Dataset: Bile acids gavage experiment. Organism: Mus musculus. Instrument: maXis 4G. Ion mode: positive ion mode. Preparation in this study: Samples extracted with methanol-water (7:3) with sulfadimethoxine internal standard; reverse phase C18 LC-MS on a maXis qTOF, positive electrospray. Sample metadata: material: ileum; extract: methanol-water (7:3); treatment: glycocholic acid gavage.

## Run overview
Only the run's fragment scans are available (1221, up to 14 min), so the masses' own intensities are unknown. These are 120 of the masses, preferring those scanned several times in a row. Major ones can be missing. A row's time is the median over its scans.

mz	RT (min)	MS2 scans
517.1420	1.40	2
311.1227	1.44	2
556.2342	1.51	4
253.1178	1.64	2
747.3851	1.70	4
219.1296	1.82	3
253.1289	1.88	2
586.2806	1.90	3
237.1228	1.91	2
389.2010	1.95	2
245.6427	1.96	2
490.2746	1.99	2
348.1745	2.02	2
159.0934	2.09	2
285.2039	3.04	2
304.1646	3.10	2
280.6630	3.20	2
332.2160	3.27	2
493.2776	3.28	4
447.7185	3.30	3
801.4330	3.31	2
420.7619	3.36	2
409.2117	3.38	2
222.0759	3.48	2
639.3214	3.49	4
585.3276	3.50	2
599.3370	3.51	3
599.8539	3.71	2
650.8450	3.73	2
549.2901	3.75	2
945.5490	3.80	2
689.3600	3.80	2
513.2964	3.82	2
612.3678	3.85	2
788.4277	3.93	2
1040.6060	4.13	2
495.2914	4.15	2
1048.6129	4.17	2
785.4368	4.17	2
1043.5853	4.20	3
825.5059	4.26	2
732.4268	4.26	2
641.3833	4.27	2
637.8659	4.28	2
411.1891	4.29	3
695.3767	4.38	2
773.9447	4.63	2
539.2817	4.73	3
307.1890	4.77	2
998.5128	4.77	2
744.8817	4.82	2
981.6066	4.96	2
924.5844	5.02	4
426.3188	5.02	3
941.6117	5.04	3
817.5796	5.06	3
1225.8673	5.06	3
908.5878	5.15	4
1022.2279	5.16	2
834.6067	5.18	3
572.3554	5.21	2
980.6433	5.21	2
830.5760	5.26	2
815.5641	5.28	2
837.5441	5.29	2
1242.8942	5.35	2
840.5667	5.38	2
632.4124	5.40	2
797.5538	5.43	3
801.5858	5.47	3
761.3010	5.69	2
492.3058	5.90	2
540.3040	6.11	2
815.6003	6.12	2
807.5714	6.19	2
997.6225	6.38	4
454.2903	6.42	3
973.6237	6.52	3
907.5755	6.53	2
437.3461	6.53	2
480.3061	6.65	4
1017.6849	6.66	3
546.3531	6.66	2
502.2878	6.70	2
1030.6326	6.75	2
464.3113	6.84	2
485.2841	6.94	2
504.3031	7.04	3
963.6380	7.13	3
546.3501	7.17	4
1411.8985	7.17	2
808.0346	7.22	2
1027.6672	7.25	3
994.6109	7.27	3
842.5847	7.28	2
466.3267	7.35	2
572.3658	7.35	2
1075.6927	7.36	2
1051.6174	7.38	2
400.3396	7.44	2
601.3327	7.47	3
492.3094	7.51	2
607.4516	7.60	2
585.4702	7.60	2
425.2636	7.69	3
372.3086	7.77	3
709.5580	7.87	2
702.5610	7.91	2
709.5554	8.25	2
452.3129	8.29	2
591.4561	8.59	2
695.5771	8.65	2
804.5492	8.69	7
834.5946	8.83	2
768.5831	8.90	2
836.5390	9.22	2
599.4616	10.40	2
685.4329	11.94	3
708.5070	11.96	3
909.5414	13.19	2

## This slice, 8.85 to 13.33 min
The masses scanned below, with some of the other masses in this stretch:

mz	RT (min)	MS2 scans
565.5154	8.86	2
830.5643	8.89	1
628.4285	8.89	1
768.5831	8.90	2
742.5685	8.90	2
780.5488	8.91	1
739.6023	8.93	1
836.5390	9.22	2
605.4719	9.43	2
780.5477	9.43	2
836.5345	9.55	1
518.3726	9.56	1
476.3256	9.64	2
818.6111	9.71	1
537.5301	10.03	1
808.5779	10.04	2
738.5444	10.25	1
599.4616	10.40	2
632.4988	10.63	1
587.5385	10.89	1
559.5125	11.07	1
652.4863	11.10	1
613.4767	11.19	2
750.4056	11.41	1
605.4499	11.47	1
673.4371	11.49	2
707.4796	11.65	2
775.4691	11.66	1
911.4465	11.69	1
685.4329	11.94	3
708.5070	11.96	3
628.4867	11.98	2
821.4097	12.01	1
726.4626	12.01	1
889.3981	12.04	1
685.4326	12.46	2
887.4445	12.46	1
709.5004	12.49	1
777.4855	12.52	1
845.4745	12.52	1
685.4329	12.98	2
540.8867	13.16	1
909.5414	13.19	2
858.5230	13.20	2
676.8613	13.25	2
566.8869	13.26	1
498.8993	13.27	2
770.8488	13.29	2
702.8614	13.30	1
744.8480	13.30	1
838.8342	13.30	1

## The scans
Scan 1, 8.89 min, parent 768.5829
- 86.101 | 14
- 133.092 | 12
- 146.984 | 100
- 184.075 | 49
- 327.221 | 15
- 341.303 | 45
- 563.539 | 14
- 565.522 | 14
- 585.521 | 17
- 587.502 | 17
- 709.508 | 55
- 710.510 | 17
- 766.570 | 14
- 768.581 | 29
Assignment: Probably PC O-34:1, C42H84NO7P, as [M+Na]+. Estimated probability 0.76.
Peaks:
  m/z 146.984 C4H4O4P+
  m/z 184.075 C5H15NO4P+
  m/z 565.522 C36H69O4+
  m/z 585.521 C37H70NaO3+
  m/z 587.502 C36H68NaO4+
  m/z 768.581 C42H84NNaO7P+ precursor

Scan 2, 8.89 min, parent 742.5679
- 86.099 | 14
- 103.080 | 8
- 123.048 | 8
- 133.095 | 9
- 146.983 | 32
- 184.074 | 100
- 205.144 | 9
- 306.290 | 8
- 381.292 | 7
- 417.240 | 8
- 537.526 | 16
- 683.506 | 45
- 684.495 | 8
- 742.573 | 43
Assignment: Tentatively the lipid PC O-34:3 (C42H80NO7P, [M+H]+). A better scan would help confirm this. Estimated probability 0.69.
Peaks:
  m/z 184.074 C5H15NO4P+
  m/z 205.144 C10H21O4+
  m/z 417.240 C21H38O6P+
  m/z 537.526 C35H69O3+
  m/z 684.495 C38H71NO7P+ (loss of C4H10)
  m/z 742.573 C42H81NO7P+ precursor

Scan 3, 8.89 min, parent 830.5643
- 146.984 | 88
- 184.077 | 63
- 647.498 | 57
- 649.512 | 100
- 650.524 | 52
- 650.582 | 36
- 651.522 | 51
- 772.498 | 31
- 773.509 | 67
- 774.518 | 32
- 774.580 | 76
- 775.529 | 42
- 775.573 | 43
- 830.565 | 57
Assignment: Probably PC 38:5, C46H82NO8P, as [M+Na]+. A better scan would help confirm this. Estimated probability 0.87.
Peaks:
  m/z 146.984 C4H4O4P+
  m/z 184.077 C12H10NO+
  m/z 650.524 C37H74NNaO4P+
  m/z 773.509 C43H75NaO8P+ (loss of C3H7N)
  m/z 830.565 C46H82NNaO8P+ precursor

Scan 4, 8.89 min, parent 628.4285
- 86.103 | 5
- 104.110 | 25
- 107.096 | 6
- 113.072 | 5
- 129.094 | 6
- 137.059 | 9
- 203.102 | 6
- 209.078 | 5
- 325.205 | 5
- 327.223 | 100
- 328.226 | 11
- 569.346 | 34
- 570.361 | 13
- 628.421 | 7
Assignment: Ion formula probably C32H64NNaO7P+. Estimated probability 0.54. Likely class: Glycerophospholipids.

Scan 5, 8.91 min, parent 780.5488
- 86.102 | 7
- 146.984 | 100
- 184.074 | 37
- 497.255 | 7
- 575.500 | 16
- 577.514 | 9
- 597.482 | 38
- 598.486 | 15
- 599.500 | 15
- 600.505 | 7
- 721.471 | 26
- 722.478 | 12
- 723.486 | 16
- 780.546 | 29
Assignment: Tentatively the lipid PC 34:2 (C42H80NO8P, [M+Na]+). Estimated probability 0.59.
Peaks:
  m/z 146.984 C4H4O4P+
  m/z 575.500 C35H68NaO4+
  m/z 599.500 C37H68NaO4+
  m/z 780.546 C42H80NNaO8P+ precursor

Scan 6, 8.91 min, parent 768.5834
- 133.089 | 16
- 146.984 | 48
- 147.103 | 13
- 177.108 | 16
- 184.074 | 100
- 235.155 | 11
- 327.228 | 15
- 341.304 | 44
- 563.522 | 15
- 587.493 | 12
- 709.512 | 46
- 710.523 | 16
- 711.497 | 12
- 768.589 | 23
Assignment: Ion formula probably C44H83NO7P+. A better scan would help confirm this. Estimated probability 0.70.
Peaks:
  m/z 146.984 C4H4O4P+
  m/z 184.074 C5H15NO4P+
  m/z 587.493 C37H65NO4+•
  m/z 710.523 C41H75O7P+•
  m/z 768.589 C44H83NO7P+ precursor

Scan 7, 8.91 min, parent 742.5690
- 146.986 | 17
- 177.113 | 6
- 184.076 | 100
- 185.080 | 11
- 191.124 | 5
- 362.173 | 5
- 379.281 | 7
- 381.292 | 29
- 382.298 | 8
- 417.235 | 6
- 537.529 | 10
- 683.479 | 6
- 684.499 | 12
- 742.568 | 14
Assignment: C42H81NO7P+; most likely C42H80NO7P as [M+H]+. No structure assigned. Estimated probability 0.76. Likely class: Glycerophospholipids.
Peaks:
  m/z 184.076 C12H10NO+
  m/z 362.173 C16H29NO6P+
  m/z 684.499 C38H71NO7P+ (loss of C4H10)
  m/z 742.568 C42H81NO7P+ precursor

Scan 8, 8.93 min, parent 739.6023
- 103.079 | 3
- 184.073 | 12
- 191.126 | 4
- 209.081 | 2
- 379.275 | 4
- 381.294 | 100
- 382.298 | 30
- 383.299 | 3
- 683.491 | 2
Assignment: Composition C42H84NaO8+; not identified further. A better scan would help confirm this.

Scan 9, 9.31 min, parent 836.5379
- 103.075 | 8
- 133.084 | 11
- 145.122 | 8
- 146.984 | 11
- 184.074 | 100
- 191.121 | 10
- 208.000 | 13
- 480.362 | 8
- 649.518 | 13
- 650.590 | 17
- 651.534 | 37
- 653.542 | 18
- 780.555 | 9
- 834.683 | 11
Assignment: C46H79NO10P+; most likely C46H78NO10P as [M+H]+. No structure assigned. Estimated probability 0.86. Likely class: Glycerophospholipids.
Peaks:
  m/z 103.075 C5H11O2+
  m/z 145.122 C8H17O2+
  m/z 146.984 C4H4O4P+
  m/z 184.074 C5H15NO4P+
  m/z 208.000 C5H7NO6P+
  m/z 480.362 C28H51NO3P+
  m/z 650.590 C44H76NO2+
  m/z 780.555 C44H79NO8P+ (loss of C2O2)

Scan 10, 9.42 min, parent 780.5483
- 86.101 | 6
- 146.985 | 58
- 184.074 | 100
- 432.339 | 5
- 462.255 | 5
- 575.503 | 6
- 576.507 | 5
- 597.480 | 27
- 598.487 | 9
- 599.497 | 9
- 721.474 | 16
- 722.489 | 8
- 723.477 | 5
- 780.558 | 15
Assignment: Ion formula probably C42H80NNaO8P+. Estimated probability 0.62. Likely class: Glycerophospholipids.
Peaks:
  m/z 146.985 C4H4O4P+
  m/z 780.558 C42H80NNaO8P+ precursor

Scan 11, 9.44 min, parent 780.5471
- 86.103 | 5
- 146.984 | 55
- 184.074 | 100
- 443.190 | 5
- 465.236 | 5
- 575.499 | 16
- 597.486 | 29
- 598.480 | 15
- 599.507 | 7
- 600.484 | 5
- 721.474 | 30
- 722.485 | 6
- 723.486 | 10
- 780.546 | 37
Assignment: Ion formula probably C42H80NNaO8P+. Estimated probability 0.62. Likely class: Glycerophospholipids.
Peaks:
  m/z 146.984 C4H4O4P+
  m/z 465.236 C23H39NaO6P+
  m/z 780.546 C42H80NNaO8P+ precursor

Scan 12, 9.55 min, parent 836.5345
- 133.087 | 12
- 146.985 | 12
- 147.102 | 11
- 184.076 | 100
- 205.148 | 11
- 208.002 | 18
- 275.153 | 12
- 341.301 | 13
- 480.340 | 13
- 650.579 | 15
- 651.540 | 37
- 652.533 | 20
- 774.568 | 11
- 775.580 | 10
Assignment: Tentatively the lipid PC 38:7;O2 (C46H78NO10P, [M+H]+). A better scan would help confirm this. Estimated probability 0.63.
Peaks:
  m/z 146.985 C4H4O4P+
  m/z 147.102 C7H15O3+
  m/z 184.076 C12H10NO+
  m/z 652.533 C42H70NO4+

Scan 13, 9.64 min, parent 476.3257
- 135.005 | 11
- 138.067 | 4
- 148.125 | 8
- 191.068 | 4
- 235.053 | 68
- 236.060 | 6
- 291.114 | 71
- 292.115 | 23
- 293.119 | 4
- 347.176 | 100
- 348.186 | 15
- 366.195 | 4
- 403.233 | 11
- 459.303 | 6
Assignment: Ion formula probably C28H47NO3P+. Estimated probability 0.81.
Peaks:
  m/z 235.053 C12H12O3P+
  m/z 291.114 C16H20O3P+
  m/z 348.186 C20H29O3P+•
  m/z 459.303 C28H44O3P+ (loss of NH3)

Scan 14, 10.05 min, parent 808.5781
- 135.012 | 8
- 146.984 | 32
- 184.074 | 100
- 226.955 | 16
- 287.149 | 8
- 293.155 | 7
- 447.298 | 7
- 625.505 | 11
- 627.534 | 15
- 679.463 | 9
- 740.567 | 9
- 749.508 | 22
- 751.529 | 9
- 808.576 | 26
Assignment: C46H83NO8P+; most likely C46H82NO8P as [M+H]+. No structure assigned. Estimated probability 0.76. Likely class: Glycerophospholipids.
Peaks:
  m/z 146.984 C4H4O4P+
  m/z 184.074 C5H15NO4P+
  m/z 293.155 C20H21O2+
  m/z 627.534 C41H71O4+
  m/z 751.529 C43H76O8P+ (loss of C3H7N)

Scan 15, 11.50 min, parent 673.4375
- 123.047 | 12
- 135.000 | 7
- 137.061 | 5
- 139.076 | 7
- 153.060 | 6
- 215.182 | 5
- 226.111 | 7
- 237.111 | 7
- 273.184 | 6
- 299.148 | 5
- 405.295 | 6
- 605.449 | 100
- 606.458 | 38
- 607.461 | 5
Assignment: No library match. No formula scored well. Low-mass fragments fit 139.076 C8H11O2+, 137.061 C8H9O2+.

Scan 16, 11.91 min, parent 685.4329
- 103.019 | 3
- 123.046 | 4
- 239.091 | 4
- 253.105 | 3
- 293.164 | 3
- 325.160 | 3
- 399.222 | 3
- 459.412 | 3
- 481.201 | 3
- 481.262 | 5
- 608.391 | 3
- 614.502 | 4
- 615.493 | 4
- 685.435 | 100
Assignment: Ion formula probably C42H63NaO4P+. This ion alone may not settle the call.

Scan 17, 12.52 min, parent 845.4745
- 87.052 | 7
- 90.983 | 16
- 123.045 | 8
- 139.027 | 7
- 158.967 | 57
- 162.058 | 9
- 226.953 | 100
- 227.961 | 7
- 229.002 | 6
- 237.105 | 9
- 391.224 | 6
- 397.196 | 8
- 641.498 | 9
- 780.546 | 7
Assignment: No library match. No formula scored well. Low-mass fragments fit 123.045 C7H7O2+.

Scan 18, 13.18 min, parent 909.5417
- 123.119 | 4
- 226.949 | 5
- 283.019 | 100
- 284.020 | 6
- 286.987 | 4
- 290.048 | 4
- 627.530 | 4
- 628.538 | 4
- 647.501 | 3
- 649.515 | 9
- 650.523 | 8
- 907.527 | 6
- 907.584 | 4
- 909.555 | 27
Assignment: Tentatively the lipid PI 38:4 (C47H83O13P, [M+Na]+). Estimated probability 0.52.
Peaks:
  m/z 283.019 C6H13NaO9P+
  m/z 909.555 C47H83NaO13P+ precursor

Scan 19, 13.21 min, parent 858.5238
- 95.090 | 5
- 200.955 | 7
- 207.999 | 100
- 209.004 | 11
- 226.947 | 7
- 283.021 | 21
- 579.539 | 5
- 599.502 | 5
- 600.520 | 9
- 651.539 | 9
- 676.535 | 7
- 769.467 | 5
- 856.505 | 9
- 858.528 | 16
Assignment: Tentatively the lipid PS 40:6 (C46H78NO10P, [M+Na]+). A better scan would help confirm this. Estimated probability 0.70.
Peaks:
  m/z 207.999 C3H8NNaO6P+
  m/z 600.520 C35H70NO6+
  m/z 858.528 C46H78NNaO10P+ precursor

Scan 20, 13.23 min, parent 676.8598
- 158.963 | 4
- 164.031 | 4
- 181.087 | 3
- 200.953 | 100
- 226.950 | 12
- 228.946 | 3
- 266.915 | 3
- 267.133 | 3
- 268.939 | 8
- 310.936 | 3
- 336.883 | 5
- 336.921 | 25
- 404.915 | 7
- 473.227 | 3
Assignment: Reads as inorganic or metal-containing ion. Estimated probability 0.80.

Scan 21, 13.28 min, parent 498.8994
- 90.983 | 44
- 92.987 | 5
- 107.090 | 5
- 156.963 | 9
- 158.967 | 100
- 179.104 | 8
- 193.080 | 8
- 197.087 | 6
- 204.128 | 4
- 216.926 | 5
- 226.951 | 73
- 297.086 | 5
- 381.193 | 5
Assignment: Reads as salt cluster ion. A better scan would help confirm this. Estimated probability 0.78.

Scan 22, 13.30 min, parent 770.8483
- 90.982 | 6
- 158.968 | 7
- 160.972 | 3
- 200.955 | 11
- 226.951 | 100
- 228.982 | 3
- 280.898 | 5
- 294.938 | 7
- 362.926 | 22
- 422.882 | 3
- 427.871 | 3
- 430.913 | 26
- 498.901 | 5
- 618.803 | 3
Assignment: Reads as salt cluster ion. A better scan would help confirm this. Estimated probability 0.88.

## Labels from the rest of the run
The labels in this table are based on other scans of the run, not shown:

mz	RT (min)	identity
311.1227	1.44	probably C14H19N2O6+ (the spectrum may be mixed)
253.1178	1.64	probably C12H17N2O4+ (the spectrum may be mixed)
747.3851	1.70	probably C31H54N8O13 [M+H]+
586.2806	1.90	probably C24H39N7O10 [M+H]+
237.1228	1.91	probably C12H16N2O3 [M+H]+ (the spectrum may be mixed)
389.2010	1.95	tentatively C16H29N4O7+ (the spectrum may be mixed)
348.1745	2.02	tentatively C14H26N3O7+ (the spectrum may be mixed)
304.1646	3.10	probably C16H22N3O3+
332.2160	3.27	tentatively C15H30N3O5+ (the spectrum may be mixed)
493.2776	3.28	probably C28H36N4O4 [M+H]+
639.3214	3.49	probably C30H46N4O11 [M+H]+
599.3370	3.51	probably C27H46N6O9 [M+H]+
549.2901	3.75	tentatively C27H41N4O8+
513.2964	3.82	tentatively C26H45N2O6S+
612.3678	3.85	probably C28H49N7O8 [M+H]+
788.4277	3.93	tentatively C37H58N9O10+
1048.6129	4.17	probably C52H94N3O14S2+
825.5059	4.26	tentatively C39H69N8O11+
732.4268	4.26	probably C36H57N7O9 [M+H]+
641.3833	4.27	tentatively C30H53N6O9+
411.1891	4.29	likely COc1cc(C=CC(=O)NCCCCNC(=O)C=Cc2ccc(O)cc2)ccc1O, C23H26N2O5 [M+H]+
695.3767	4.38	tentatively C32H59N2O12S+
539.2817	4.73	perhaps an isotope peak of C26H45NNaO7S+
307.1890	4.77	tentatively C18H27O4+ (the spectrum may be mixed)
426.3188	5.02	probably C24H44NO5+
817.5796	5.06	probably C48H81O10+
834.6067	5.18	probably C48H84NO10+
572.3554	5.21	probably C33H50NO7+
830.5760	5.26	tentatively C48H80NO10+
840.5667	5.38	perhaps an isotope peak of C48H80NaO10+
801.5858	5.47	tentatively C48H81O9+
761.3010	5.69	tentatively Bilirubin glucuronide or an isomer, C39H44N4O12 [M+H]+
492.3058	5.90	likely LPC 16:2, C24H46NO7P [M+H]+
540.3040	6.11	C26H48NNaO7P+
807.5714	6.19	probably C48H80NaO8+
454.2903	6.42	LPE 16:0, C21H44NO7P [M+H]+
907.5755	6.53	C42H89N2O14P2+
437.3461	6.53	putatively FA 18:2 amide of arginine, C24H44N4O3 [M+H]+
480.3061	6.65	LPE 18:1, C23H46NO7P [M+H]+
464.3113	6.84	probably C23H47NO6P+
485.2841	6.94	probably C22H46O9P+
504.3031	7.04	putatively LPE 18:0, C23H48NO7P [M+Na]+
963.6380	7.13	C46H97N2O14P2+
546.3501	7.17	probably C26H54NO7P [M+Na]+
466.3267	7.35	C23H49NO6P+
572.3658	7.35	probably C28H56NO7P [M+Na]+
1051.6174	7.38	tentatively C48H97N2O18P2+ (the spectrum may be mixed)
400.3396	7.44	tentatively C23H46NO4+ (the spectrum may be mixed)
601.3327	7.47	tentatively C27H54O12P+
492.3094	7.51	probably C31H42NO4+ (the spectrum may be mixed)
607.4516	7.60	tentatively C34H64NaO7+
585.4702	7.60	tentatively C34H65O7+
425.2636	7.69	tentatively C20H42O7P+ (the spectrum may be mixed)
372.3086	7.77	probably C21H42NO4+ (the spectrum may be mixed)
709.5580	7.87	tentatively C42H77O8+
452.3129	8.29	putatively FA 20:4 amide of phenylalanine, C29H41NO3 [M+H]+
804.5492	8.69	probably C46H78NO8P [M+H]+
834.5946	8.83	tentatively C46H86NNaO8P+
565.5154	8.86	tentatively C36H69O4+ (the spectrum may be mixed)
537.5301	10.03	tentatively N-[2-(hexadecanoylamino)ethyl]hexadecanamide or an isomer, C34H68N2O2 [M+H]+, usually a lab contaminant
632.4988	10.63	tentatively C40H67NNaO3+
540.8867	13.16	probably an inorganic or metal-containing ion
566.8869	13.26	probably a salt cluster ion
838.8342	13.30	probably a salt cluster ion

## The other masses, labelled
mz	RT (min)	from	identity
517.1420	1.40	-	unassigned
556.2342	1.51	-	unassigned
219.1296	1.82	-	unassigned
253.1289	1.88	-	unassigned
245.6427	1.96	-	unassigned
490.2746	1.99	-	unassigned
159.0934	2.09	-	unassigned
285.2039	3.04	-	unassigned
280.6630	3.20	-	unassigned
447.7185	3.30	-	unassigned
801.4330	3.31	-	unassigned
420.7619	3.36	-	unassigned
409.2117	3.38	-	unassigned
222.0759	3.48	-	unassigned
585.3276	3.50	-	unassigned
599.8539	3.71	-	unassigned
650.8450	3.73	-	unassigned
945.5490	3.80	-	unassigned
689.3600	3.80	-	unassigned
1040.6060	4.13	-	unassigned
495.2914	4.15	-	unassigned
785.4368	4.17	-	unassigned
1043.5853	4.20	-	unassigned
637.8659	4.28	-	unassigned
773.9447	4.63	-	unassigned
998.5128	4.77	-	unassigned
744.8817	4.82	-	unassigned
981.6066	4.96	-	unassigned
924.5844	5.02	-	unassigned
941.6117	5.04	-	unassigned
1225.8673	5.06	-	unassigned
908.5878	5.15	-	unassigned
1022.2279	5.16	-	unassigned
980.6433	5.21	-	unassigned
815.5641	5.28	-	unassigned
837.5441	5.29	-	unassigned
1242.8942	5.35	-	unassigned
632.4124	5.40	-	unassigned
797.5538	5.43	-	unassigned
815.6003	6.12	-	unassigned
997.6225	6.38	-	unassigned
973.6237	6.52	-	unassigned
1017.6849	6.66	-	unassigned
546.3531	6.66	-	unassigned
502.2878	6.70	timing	probably [M+Na]+ of the molecule that gives 480.3061 (LPE 18:1)
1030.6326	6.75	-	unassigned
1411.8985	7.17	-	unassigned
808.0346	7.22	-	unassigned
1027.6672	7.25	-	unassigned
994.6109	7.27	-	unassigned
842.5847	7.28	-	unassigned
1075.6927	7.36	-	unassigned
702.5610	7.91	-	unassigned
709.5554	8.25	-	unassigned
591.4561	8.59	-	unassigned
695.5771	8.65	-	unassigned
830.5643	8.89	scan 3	likely PC 38:5, C46H82NO8P [M+Na]+
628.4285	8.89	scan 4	tentatively C32H64NNaO7P+
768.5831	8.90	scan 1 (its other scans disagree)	likely PC O-34:1, C42H84NO7P [M+Na]+
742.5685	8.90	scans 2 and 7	tentatively PC O-34:3, C42H80NO7P [M+H]+
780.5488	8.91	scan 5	tentatively PC 34:2, C42H80NO8P [M+Na]+
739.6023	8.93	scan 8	probably C42H84NaO8+
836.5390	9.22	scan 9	probably C46H78NO10P [M+H]+
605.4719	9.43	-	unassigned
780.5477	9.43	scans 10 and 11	tentatively C42H80NNaO8P+
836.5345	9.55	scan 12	tentatively PC 38:7;O2, C46H78NO10P [M+H]+
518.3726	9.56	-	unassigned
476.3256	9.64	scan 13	tentatively C28H47NO3P+
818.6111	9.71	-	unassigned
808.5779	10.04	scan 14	probably C46H82NO8P [M+H]+
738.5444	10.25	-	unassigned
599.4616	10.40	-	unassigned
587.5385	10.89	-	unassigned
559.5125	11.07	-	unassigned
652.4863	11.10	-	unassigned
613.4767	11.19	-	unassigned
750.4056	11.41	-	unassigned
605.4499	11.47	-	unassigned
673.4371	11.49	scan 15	unassigned
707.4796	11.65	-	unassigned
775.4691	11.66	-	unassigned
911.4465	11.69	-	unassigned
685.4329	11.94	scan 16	tentatively C42H63NaO4P+
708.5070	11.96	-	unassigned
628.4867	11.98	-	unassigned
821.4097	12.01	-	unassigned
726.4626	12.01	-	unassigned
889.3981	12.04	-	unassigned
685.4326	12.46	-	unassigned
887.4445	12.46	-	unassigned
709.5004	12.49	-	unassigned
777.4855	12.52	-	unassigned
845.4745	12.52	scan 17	unassigned
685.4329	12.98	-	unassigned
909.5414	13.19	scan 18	tentatively PI 38:4, C47H83O13P [M+Na]+
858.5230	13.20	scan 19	tentatively PS 40:6, C46H78NO10P [M+Na]+
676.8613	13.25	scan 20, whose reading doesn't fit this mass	unassigned
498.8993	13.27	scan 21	probably a salt cluster ion
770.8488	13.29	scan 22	probably a salt cluster ion
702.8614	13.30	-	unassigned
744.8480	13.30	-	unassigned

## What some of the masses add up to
- At 6.65 min, 2 masses probably come from one molecule, LPE 18:1 (C23H46NO7P): 480.3061 [M+H]+ and 502.2878 [M+Na]+.